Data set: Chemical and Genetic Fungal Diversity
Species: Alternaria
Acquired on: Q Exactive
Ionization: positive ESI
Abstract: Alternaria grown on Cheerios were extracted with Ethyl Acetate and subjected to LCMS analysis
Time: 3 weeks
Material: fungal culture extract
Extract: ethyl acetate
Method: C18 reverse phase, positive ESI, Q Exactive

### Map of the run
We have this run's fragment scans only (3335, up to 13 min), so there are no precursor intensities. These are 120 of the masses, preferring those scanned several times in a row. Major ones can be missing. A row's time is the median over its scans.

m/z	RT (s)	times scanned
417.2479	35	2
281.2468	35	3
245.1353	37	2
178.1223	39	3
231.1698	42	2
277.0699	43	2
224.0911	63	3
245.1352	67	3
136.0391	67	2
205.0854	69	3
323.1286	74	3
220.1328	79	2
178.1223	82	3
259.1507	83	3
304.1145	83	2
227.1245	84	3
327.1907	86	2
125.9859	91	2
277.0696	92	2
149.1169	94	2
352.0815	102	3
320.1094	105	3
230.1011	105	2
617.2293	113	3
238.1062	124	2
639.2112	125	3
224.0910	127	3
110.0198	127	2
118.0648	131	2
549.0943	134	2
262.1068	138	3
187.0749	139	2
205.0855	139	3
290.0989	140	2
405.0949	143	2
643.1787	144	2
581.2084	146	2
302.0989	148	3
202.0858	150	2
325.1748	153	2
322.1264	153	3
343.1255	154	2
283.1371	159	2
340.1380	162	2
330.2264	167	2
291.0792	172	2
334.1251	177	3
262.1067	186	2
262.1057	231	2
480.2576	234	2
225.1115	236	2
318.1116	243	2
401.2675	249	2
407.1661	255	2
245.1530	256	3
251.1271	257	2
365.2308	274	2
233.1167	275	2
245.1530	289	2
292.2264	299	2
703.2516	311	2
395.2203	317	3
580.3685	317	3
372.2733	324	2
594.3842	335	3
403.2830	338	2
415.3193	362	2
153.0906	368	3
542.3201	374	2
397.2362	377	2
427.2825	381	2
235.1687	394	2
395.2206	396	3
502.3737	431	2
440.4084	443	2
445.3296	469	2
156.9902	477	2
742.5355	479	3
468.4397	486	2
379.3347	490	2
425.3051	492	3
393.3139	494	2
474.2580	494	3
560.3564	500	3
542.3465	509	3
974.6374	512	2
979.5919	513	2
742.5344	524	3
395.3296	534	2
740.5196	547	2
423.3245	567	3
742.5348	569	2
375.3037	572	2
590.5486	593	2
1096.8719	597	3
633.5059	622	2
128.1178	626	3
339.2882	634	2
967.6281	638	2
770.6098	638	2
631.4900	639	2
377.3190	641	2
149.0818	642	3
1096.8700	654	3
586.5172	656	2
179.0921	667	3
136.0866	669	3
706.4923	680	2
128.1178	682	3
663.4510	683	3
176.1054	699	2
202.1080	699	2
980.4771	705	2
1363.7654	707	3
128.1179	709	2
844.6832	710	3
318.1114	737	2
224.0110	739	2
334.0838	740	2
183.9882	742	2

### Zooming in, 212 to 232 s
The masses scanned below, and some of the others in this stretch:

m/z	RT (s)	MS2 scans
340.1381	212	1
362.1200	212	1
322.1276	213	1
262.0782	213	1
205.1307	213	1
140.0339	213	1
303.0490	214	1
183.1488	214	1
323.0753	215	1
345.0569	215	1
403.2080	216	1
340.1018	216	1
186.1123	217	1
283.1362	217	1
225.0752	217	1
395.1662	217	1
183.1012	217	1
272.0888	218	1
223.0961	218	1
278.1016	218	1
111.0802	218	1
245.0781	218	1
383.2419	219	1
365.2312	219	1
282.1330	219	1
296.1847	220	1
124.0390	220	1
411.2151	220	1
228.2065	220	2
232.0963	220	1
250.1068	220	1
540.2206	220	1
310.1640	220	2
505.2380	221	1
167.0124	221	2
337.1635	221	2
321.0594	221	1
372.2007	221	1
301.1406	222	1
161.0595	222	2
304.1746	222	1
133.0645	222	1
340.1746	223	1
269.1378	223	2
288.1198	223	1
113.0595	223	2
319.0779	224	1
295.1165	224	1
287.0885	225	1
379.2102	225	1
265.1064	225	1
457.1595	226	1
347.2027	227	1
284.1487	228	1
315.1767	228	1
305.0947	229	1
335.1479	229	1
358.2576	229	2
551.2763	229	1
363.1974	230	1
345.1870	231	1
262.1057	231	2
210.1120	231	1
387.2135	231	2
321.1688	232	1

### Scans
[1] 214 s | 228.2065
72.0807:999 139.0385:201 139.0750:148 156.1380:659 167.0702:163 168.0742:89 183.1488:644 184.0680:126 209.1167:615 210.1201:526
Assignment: The ion is C12H26N3O+. A better scan would help confirm this.
Fragment ions:
  m/z 72.0807 C4H10N+
  m/z 156.1380 C9H18NO+ (C3H8N2 lost)
  m/z 183.1488 C10H19N2O+ (C2H7N lost)

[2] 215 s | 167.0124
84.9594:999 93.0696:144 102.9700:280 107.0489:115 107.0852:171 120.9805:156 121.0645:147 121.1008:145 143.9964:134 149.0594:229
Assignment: Likely calcium adduct ion: CaC5H7N2O2+.

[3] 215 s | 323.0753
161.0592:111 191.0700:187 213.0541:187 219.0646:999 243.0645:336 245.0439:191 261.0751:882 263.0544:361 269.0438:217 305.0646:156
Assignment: Ion C15H15O8+, likely [M+H]+ of C15H14O8; structure open.
Fragment ions:
  m/z 161.0592 C10H9O2+
  m/z 191.0700 C11H11O3+
  m/z 213.0541 C13H9O3+
  m/z 219.0646 C12H11O4+
  m/z 243.0645 C14H11O4+ (CH4O4 lost)
  m/z 245.0439 C13H9O5+ (C2H6O3 lost)
  m/z 261.0751 C14H13O5+ (CH2O3 lost)
  m/z 263.0544 C13H11O6+ (C2H4O2 lost)
  m/z 269.0438 C15H9O5+ (3 H2O lost)
  m/z 305.0646 C15H13O7+ (H2O lost)
Chance of each structure for C15H14O8 [M+H]+:
  COc1cc(O)c(C(=O)O)c(C2=CC(=O)OC2(C)CC(=O)O)c1, p=0.32
  COc1cc(O)c2c(c1)C1(CC(=O)O)OC(=O)CC1(C)OC2=O, p=0.08
  COc1cc(O)c2c(c1)C(=CC(=O)O)C(C)(CC(=O)O)OC2=O, p=0.06
  something else, p=0.54

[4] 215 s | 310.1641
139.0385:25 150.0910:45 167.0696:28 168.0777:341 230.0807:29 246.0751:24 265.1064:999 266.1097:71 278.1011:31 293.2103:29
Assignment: Ion C16H24NO5+, likely [M+NH4]+ of C16H20O5; structure open.
Fragment ions:
  m/z 150.0910 C9H12NO+
  m/z 168.0777 C9H12O3+•
  m/z 265.1064 C14H17O5+ (C2H7N lost)

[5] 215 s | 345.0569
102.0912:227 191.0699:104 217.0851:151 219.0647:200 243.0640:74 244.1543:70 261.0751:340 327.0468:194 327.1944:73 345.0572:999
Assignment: Appears at about the same time as scan 3, and the two masses fit one molecule, C15H14O8, as [M+H]+ there and [M+Na]+ here. The ion is then C15H14NaO8+.
Fragment ions:
  m/z 191.0699 C11H11O3+
  m/z 217.0851 C13H13O3+
  m/z 219.0647 C12H11O4+
  m/z 243.0640 C14H11O4+
  m/z 261.0751 C14H13O5+ (CHNaO3 lost)
  m/z 327.0468 C15H12NaO7+ (H2O lost)
  m/z 345.0572 C15H14NaO8+ (precursor)
Chance of each structure for C15H14O8 [M+Na]+:
  COc1cc(O)c(C(=O)O)c(C2=CC(=O)OC2(C)CC(=O)O)c1, p=0.19
  Altenuic acid IV, COc1cc(O)c(C(=O)O)c(C(=CC(=O)O)C(C)=CC(=O)O)c1, p=0.09
  something else, p=0.72

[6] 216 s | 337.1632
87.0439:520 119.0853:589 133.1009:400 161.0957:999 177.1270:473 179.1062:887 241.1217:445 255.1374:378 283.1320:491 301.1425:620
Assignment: Ion C18H25O6+, likely [M+H]+ of C18H24O6; structure open.
Fragment ions:
  m/z 87.0439 C4H7O2+
  m/z 119.0853 C9H11+
  m/z 133.1009 C10H13+
  m/z 161.0957 C11H13O+
  m/z 177.1270 C12H17O+
  m/z 179.1062 C11H15O2+
  m/z 241.1217 C16H17O2+
  m/z 255.1374 C17H19O2+
  m/z 283.1320 C18H19O3+ (3 H2O lost)
  m/z 301.1425 C18H21O4+ (2 H2O lost)

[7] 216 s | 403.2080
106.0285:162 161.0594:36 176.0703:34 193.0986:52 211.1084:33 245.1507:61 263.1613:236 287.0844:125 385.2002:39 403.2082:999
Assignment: The ion is C21H32NaO6+. A better scan would help confirm this.

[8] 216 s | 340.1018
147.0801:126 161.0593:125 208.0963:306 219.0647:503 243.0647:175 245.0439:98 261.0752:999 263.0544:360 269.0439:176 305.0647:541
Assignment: Elutes with scan 3, and the two masses fit one molecule, C15H14O8, as [M+H]+ there and [M+NH4]+ here. The ion is then C15H18NO8+.
Fragment ions:
  m/z 147.0801 C10H11O+
  m/z 161.0593 C10H9O2+
  m/z 208.0963 C11H14NO3+
  m/z 219.0647 C12H11O4+
  m/z 243.0647 C14H11O4+
  m/z 245.0439 C13H9O5+
  m/z 261.0752 C14H13O5+ (CH5NO3 lost)
  m/z 263.0544 C13H11O6+ (C2H7NO2 lost)
  m/z 269.0439 C15H9O5+
  m/z 305.0647 C15H13O7+ (H2O + NH3 lost)

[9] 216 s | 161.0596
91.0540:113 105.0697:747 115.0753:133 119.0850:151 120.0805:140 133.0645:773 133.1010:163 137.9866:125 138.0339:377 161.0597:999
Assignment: Mass differences fit CO to 133.0645. Fragments with one fitting formula: 105.0697 C8H9+, 91.0540 C7H7+.

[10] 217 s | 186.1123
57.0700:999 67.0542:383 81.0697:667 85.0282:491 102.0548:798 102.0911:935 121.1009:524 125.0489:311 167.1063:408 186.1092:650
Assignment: Ion C9H16NO3+, likely [M+H]+ of C9H15NO3; structure open.
Fragment ions:
  m/z 57.0700 C4H9+
  m/z 67.0542 C5H7+
  m/z 81.0697 C6H9+
  m/z 85.0282 C4H5O2+
  m/z 102.0548 C4H8NO2+ (C5H8O lost)
  m/z 102.0911 C5H12NO+ (C4H4O2 lost)
Chance of each structure for C9H15NO3 [M+H]+:
  CC(=O)CC(=O)NC(=O)CC(C)C (in silico), p=0.07
  2-methyl-N-(3-oxobutanoyl)butanamide, CCC(C)C(=O)NC(=O)CC(C)=O, p=0.06
  N-(3-oxobutanoyl)pentanamide, CCCCC(=O)NC(=O)CC(C)=O, p=0.04
  something else, p=0.83

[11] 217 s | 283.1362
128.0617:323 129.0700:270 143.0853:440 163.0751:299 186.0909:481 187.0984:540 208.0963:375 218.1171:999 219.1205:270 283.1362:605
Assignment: Unknown.

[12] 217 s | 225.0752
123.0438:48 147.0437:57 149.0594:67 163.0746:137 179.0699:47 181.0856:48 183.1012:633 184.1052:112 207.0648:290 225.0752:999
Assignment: Ion C11H13O5+, likely [M+H]+ of C11H12O5; structure open.

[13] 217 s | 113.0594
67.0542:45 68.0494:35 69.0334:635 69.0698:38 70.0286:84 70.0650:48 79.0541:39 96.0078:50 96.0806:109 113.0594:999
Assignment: The ion is C6H9O2+.
Fragment ions:
  m/z 67.0542 C5H7+ (CH2O2 lost)
  m/z 69.0334 C4H5O+ (C2H4O lost)
  m/z 69.0698 C5H9+ (CO2 lost)
  m/z 113.0594 C6H9O2+ (precursor)
Chance of each structure for C6H10O3 [M+H-H2O]+:
  (Hydroxyethyl)methacrylate, C=C(C)C(=O)OCCO, p=0.39
  something else, p=0.61

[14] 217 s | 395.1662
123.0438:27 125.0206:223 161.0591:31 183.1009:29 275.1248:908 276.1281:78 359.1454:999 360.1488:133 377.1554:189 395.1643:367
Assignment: Ion C18H28NaO8+, likely [M+Na]+ of C18H28O8; structure open.
Fragment ions:
  m/z 125.0206 C4H6NaO3+
  m/z 275.1248 C14H20NaO4+
  m/z 377.1554 C18H26NaO7+ (H2O lost)
  m/z 395.1643 C18H28NaO8+ (precursor)

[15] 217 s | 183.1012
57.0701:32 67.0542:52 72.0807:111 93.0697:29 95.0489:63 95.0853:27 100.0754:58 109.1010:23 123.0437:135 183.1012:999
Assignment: The ion is C10H15O3+.
Fragment ions:
  m/z 57.0701 C4H9+
  m/z 67.0542 C5H7+
  m/z 93.0697 C7H9+ (C3H6O3 lost)
  m/z 95.0489 C6H7O+ (C4H8O2 lost)
  m/z 95.0853 C7H11+ (C3H4O3 lost)
  m/z 109.1010 C8H13+ (C2H2O3 lost)
  m/z 123.0437 C7H7O2+ (C3H8O lost)
  m/z 183.1012 C10H15O3+ (precursor)

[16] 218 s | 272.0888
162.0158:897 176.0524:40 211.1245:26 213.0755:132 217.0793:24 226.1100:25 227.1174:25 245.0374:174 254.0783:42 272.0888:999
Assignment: Ion C13H15NNaO4+, likely [M+Na]+ of C13H15NO4; structure open. This ion alone may not settle the call.
Fragment ions:
  m/z 162.0158 C6H5NNaO3+
  m/z 213.0755 C11H12NNaO2+•
  m/z 254.0783 C13H13NNaO3+ (H2O lost)
  m/z 272.0888 C13H15NNaO4+ (precursor)

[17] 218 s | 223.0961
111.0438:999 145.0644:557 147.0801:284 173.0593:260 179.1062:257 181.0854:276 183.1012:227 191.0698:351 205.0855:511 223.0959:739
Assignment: The ion is C12H15O4+.
Fragment ions:
  m/z 111.0438 C6H7O2+
  m/z 145.0644 C10H9O+ (C2H6O3 lost)
  m/z 147.0801 C10H11O+ (C2H4O3 lost)
  m/z 173.0593 C11H9O2+
  m/z 179.1062 C11H15O2+ (CO2 lost)
  m/z 181.0854 C10H13O3+ (C2H2O lost)
  m/z 191.0698 C11H11O3+ (CH4O lost)
  m/z 205.0855 C12H13O3+ (H2O lost)
  m/z 223.0959 C12H15O4+ (precursor)

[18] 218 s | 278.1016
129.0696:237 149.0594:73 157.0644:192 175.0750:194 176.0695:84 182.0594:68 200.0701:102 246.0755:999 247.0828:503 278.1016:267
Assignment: Ion C14H16NO5+, likely [M+H]+ of C14H15NO5; structure open.
Fragment ions:
  m/z 129.0696 C10H9+
  m/z 149.0594 C9H9O2+
  m/z 157.0644 C11H9O+
  m/z 175.0750 C11H11O2+
  m/z 176.0695 C10H10NO2+
  m/z 182.0594 C12H8NO+
  m/z 200.0701 C12H10NO2+ (C2H6O3 lost)
  m/z 246.0755 C13H12NO4+ (CH4O lost)
  m/z 247.0828 C13H13NO4+•
  m/z 278.1016 C14H16NO5+ (precursor)

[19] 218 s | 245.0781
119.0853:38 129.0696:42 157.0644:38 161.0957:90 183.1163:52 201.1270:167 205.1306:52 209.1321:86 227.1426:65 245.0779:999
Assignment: Fragments with one fitting formula: 129.0696 C10H9+, 119.0853 C9H11+.

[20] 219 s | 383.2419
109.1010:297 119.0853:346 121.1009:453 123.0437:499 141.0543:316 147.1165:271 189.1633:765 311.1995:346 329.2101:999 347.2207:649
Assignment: The ion is C21H35O6+. Likely class: Prenol lipids.
Fragment ions:
  m/z 109.1010 C8H13+
  m/z 119.0853 C9H11+
  m/z 121.1009 C9H13+
  m/z 123.0437 C7H7O2+
  m/z 141.0543 C7H9O3+
  m/z 147.1165 C11H15+
  m/z 189.1633 C14H21+
  m/z 311.1995 C21H27O2+
  m/z 329.2101 C21H29O3+ (3 H2O lost)
  m/z 347.2207 C21H31O4+ (2 H2O lost)

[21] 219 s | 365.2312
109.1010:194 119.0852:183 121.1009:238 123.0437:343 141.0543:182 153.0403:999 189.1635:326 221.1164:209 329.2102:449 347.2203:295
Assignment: Ion C21H33O5+, likely [M+H]+ of C21H32O5; structure open.
Fragment ions:
  m/z 109.1010 C8H13+
  m/z 119.0852 C9H11+
  m/z 121.1009 C9H13+
  m/z 123.0437 C7H7O2+
  m/z 141.0543 C7H9O3+
  m/z 189.1635 C14H21+
  m/z 221.1164 C13H17O3+
  m/z 329.2102 C21H29O3+ (2 H2O lost)
  m/z 347.2203 C21H31O4+ (H2O lost)

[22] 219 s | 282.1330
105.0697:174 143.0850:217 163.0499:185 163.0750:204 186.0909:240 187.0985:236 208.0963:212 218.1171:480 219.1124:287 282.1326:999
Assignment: Ion C14H20NO5+, likely [M+H]+ of C14H19NO5; structure open.
Fragment ions:
  m/z 105.0697 C8H9+
  m/z 143.0850 C11H11+
  m/z 163.0750 C10H11O2+
  m/z 186.0909 C12H12NO+
  m/z 187.0985 C12H13NO+•
  m/z 208.0963 C11H14NO3+ (C3H6O2 lost)
  m/z 218.1171 C13H16NO2+ (CH2O2 + H2O lost)
  m/z 282.1326 C14H20NO5+ (precursor)

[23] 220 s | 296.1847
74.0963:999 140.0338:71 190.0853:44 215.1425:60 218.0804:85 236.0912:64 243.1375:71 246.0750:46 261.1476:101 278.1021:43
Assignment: The ion is C16H26NO4+.
Fragment ions:
  m/z 74.0963 C4H12N+
  m/z 140.0338 C6H6NO3+
  m/z 215.1425 C15H19O+
  m/z 243.1375 C16H19O2+ (2 H2O + NH3 lost)
  m/z 261.1476 C16H21O3+ (H2O + NH3 lost)

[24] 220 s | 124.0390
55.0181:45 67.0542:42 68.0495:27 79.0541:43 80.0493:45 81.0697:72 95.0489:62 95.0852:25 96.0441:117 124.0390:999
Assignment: Tentatively nicotinic acid, O=C(O)c1cccnc1 (C6H5NO2, [M+H]+). A better scan would help confirm this.
Fragment ions:
  m/z 55.0181 C3H3O+ (C3H3NO lost)
  m/z 68.0495 C4H6N+ (C2O2 lost)
  m/z 80.0493 C5H6N+ (CO2 lost)
  m/z 96.0441 C5H6NO+ (CO lost)
  m/z 124.0390 C6H6NO2+ (precursor)
Chance of each structure for C6H5NO2 [M+H]+:
  nicotinic acid, O=C(O)c1cccnc1, p=0.67
  Isonicotinic acid, O=C(O)c1ccncc1, p=0.06
  something else, p=0.27

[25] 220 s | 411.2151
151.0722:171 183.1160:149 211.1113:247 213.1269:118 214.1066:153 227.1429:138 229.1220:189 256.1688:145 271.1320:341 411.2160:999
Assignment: Unknown.

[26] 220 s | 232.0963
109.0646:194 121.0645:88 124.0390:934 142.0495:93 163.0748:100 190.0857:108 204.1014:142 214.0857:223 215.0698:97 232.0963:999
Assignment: The ion is C13H14NO3+.
Fragment ions:
  m/z 109.0646 C7H9O+
  m/z 121.0645 C8H9O+
  m/z 124.0390 C6H6NO2+
  m/z 142.0495 C6H8NO3+ (C7H6 lost)
  m/z 163.0748 C10H11O2+ (C3H3NO lost)
  m/z 190.0857 C11H12NO2+ (C2H2O lost)
  m/z 204.1014 C12H14NO2+ (CO lost)
  m/z 214.0857 C13H12NO2+ (H2O lost)
  m/z 215.0698 C13H11O3+ (NH3 lost)
  m/z 232.0963 C13H14NO3+ (precursor)

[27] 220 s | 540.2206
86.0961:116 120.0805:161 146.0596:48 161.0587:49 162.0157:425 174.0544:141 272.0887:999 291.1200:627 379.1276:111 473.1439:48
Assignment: Fragments with one fitting formula: 120.0805 C8H10N+, 86.0961 C5H12N+.

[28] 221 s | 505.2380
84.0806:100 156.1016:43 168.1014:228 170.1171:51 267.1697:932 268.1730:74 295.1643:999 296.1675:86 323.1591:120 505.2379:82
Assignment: Ranked ion formulas (unconfirmed): C23H41N2O6S2+ 0.25. Fragments with one fitting formula: 170.1171 C9H16NO2+, 84.0806 C5H10N+.

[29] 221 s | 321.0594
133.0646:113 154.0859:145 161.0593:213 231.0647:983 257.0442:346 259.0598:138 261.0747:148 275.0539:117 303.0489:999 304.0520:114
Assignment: Ion C15H13O8+, likely [M+H]+ of C15H12O8; structure open. Likely class: Benzene and substituted derivatives.
Fragment ions:
  m/z 133.0646 C9H9O+
  m/z 161.0593 C10H9O2+
  m/z 231.0647 C13H11O4+ (C2H2O4 lost)
  m/z 257.0442 C14H9O5+ (CH2O2 + H2O lost)
  m/z 259.0598 C14H11O5+ (CH2O3 lost)
  m/z 275.0539 C14H11O6+ (CH2O2 lost)
  m/z 303.0489 C15H11O7+ (H2O lost)

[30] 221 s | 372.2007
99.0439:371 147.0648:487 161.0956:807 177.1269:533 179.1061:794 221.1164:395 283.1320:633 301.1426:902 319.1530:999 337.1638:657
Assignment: Ion C18H30NO7+, likely [M+NH4]+ of C18H26O7; structure open.
Fragment ions:
  m/z 99.0439 C5H7O2+
  m/z 147.0648 C6H11O4+
  m/z 161.0956 C11H13O+
  m/z 177.1269 C12H17O+
  m/z 179.1061 C11H15O2+
  m/z 221.1164 C13H17O3+
  m/z 283.1320 C18H19O3+
  m/z 301.1426 C18H21O4+
  m/z 319.1530 C18H23O5+ (2 H2O + NH3 lost)
  m/z 337.1638 C18H25O6+ (H2O + NH3 lost)

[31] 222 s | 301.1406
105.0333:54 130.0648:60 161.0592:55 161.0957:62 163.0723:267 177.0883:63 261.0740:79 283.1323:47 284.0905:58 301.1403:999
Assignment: Best ion formula, uncertain: C16H22NaO4+.
Fragment ions:
  m/z 105.0333 C7H5O+
  m/z 161.0592 C10H9O2+
  m/z 161.0957 C11H13O+
  m/z 163.0723 C8H12NaO2+
  m/z 177.0883 C9H14NaO2+
  m/z 301.1403 C16H22NaO4+ (precursor)

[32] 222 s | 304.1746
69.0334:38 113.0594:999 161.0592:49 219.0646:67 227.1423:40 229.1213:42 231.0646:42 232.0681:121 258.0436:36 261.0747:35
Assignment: Tentatively C=C(C)C(=O)OCCOCCOCCOC(=O)C(=C)C (C14H22O6, [M+NH4]+). Likely class: Carboxylic acids and derivatives.
Fragment ions:
  m/z 113.0594 C6H9O2+
  m/z 161.0592 C10H9O2+
Chance of each structure for C14H22O6 [M+NH4]+:
  C=C(C)C(=O)OCCOCCOCCOC(=O)C(=C)C, p=0.62
  CC=CC(=O)OCCOCCOCCOC(=O)C=CC, p=0.03
  something else, p=0.35

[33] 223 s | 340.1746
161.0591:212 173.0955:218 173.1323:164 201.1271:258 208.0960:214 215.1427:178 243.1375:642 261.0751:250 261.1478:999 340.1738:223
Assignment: Best ion formula, uncertain: C17H26NO6+.
Fragment ions:
  m/z 161.0591 C10H9O2+
  m/z 173.0955 C12H13O+
  m/z 173.1323 C13H17+
  m/z 201.1271 C14H17O+
  m/z 208.0960 C11H14NO3+
  m/z 215.1427 C15H19O+
  m/z 243.1375 C16H19O2+
  m/z 261.1478 C16H21O3+ (CH5NO3 lost)
  m/z 340.1738 C17H26NO6+ (precursor)

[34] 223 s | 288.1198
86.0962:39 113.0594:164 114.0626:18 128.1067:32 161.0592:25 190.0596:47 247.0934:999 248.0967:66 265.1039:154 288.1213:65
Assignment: Best ion formula, uncertain: C14H19NNaO4+. This ion alone may not settle the call.
Fragment ions:
  m/z 113.0594 C6H9O2+
  m/z 247.0934 C12H16NaO4+ (C2H3N lost)
  m/z 288.1213 C14H19NNaO4+ (precursor)

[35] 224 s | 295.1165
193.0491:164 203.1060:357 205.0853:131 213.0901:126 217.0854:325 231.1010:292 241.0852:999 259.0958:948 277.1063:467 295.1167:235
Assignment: Ion C15H19O6+, likely [M+H]+ of C15H18O6; structure open.
Fragment ions:
  m/z 193.0491 C10H9O4+
  m/z 203.1060 C13H15O2+ (C2H4O4 lost)
  m/z 205.0853 C12H13O3+ (C3H6O3 lost)
  m/z 213.0901 C14H13O2+
  m/z 217.0854 C13H13O3+ (C2H6O3 lost)
  m/z 231.1010 C14H15O3+ (CH2O2 + H2O lost)
  m/z 241.0852 C15H13O3+ (3 H2O lost)
  m/z 259.0958 C15H15O4+ (2 H2O lost)
  m/z 277.1063 C15H17O5+ (H2O lost)
  m/z 295.1167 C15H19O6+ (precursor)
Chance of each structure for C15H18O6 [M+H]+:
  COc1cc(O)c2c(c1)C1CC(O)C(O)CC1(C)OC2=O, p=0.29
  Scytalol A, COc1cc(O)c2c(c1)C(O)C1CC(C)(O)OCC1C2=O, p=0.03
  something else, p=0.68

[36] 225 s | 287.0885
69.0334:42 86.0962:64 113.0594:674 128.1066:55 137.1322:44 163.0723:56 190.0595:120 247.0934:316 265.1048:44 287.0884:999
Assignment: Best ion formula, uncertain: C14H16NaO5+.
Fragment ions:
  m/z 69.0334 C4H5O+
  m/z 113.0594 C6H9O2+
  m/z 163.0723 C8H12NaO2+
  m/z 190.0595 C9H11NaO3+•
  m/z 287.0884 C14H16NaO5+ (precursor)

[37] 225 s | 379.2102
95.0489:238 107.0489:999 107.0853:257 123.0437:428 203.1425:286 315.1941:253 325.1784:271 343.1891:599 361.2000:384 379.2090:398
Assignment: The ion is C21H31O6+.
Fragment ions:
  m/z 95.0489 C6H7O+
  m/z 107.0489 C7H7O+
  m/z 107.0853 C8H11+
  m/z 123.0437 C7H7O2+
  m/z 203.1425 C14H19O+
  m/z 315.1941 C20H27O3+ (CH2O2 + H2O lost)
  m/z 325.1784 C21H25O3+ (3 H2O lost)
  m/z 343.1891 C21H27O4+ (2 H2O lost)
  m/z 361.2000 C21H29O5+ (H2O lost)
  m/z 379.2090 C21H31O6+ (precursor)

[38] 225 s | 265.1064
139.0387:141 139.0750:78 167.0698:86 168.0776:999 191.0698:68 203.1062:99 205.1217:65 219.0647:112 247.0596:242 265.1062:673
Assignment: The ion is C14H17O5+.
Fragment ions:
  m/z 139.0387 C7H7O3+
  m/z 139.0750 C8H11O2+
  m/z 167.0698 C9H11O3+ (C5H6O2 lost)
  m/z 168.0776 C9H12O3+•
  m/z 191.0698 C11H11O3+ (C3H6O2 lost)
  m/z 203.1062 C13H15O2+ (CH2O3 lost)
  m/z 219.0647 C12H11O4+ (C2H6O lost)
  m/z 265.1062 C14H17O5+ (precursor)

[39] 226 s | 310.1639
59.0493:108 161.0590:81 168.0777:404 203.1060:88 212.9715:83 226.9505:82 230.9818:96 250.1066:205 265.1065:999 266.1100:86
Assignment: The ion is C16H24NO5+.
Fragment ions:
  m/z 59.0493 C3H7O+
  m/z 161.0590 C10H9O2+
  m/z 168.0777 C9H12O3+•
  m/z 203.1060 C13H15O2+
  m/z 250.1066 C13H16NO4+ (C3H8O lost)
  m/z 265.1065 C14H17O5+ (C2H7N lost)

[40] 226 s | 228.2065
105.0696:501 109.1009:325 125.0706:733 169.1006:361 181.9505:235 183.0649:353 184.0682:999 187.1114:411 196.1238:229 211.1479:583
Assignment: Best ion formula, uncertain: C12H26N3O+. This spectrum alone may not be enough to confirm it.

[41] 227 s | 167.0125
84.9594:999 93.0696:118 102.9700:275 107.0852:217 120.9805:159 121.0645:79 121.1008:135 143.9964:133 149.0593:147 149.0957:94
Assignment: Likely inorganic or metal-containing ion. A better scan would help confirm this.

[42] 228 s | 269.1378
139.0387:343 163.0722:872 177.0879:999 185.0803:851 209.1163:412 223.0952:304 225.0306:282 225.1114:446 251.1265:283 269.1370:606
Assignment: Ion C14H21O5+, likely [M+H]+ of C14H20O5; structure open.
Fragment ions:
  m/z 139.0387 C7H7O3+
  m/z 185.0803 C9H13O4+ (C5H8O lost)
  m/z 209.1163 C12H17O3+ (C2H4O2 lost)
  m/z 223.0952 C12H15O4+ (C2H6O lost)
  m/z 225.1114 C12H17O4+ (C2H4O lost)
  m/z 251.1265 C14H19O4+ (H2O lost)
  m/z 269.1370 C14H21O5+ (precursor)
Chance of each structure for C14H20O5 [M+H]+:
  COc1cc(C(C)(O)C=C(C)C(C)O)oc(=O)c1C, p=0.14
  COc1cc(C(C)=CC(C)(O)C(C)O)oc(=O)c1C, p=0.04
  something else, p=0.82

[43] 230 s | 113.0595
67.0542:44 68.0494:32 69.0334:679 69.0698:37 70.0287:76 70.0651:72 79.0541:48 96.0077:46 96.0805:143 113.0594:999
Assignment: Fragments with one fitting formula: 79.0541 C6H7+, 70.0287 C3H4NO+, 69.0698 C5H9+, 69.0334 C4H5O+, 67.0542 C5H7+.

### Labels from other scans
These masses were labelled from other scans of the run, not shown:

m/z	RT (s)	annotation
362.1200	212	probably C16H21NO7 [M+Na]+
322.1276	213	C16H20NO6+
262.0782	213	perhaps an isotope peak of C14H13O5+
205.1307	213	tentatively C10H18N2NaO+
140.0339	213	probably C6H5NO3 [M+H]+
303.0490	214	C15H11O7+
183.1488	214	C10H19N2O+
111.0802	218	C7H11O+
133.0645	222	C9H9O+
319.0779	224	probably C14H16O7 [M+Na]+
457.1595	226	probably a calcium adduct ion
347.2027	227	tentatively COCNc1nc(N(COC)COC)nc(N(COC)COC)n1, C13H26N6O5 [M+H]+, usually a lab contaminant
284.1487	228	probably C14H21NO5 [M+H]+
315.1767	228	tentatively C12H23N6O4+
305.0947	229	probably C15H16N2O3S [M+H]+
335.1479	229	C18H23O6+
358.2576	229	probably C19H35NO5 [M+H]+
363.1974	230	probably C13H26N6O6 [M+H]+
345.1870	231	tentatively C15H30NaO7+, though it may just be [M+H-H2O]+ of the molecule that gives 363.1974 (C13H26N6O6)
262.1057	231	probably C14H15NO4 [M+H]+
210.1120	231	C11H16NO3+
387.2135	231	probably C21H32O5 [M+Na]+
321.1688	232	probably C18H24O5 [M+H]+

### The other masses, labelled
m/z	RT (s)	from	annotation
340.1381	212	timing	probably [M+H]+ of the molecule that gives 362.1200 (C16H21NO7)
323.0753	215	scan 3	probably C15H14O8 [M+H]+
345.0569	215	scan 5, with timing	probably [M+Na]+ of the molecule that gives 323.0753 (C15H14O8)
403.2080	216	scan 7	probably C21H32NaO6+
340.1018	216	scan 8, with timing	probably [M+NH4]+ of the molecule that gives 323.0753 (C15H14O8)
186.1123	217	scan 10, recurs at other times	probably C9H15NO3 [M+H]+ (perhaps background, or a peak's tail)
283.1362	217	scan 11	unknown
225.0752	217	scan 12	probably C11H12O5 [M+H]+
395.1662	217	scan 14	probably C18H28O8 [M+Na]+
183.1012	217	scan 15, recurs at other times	C10H15O3+ (perhaps background, or a peak's tail)
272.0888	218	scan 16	probably C13H15NO4 [M+Na]+
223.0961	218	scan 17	C12H15O4+
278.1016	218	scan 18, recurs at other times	probably C14H15NO5 [M+H]+ (perhaps background, or a peak's tail)
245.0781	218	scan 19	unknown
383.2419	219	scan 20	C21H35O6+
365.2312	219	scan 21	probably C21H32O5 [M+H]+
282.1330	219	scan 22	probably C14H19NO5 [M+H]+
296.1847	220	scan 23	C16H26NO4+
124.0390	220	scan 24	tentatively nicotinic acid, C6H5NO2 [M+H]+
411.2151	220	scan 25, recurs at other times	unknown (perhaps background, or a peak's tail)
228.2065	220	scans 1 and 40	probably C12H26N3O+
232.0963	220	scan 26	C13H14NO3+
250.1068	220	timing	probably [M+H]+ of the molecule that gives 272.0888 (C13H15NO4)
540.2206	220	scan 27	unknown
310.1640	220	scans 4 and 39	probably C16H20O5 [M+NH4]+
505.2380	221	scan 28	unknown
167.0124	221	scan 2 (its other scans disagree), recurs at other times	probably a calcium adduct ion (perhaps background, or a peak's tail)
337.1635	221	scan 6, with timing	probably [M+H-H2O]+ of the molecule that gives 372.2007 (C18H26O7)
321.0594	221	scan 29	probably C15H12O8 [M+H]+
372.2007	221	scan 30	probably C18H26O7 [M+NH4]+
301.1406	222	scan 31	tentatively C16H22NaO4+
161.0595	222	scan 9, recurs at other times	unknown (perhaps background, or a peak's tail)
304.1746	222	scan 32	tentatively C=C(C)C(=O)OCCOCCOCCOC(=O)C(=C)C, C14H22O6 [M+NH4]+, usually a lab contaminant
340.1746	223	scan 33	tentatively C17H26NO6+
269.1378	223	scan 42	probably C14H20O5 [M+H]+
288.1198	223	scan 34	tentatively C14H19NNaO4+
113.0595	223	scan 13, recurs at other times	C6H9O2+ (perhaps background, or a peak's tail)
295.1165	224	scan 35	probably C15H18O6 [M+H]+
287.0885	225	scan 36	tentatively C14H16NaO5+
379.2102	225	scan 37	C21H31O6+
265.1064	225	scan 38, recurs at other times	C14H17O5+ (perhaps background, or a peak's tail)
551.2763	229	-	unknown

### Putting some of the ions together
- At 212 s, 2 masses probably come from one molecule, C16H21NO7: 362.1200 [M+Na]+ and 340.1381 [M+H]+.
- At 215 s, 3 masses probably come from one molecule, C15H14O8: 323.0753 [M+H]+, 345.0569 [M+Na]+ and 340.1018 [M+NH4]+.
- At 218 s, 2 masses probably come from one molecule, C13H15NO4: 272.0888 [M+Na]+ and 250.1068 [M+H]+.
- At 221 s, 2 masses probably come from one molecule, C18H26O7: 372.2007 [M+NH4]+ and 337.1635 [M+H-H2O]+.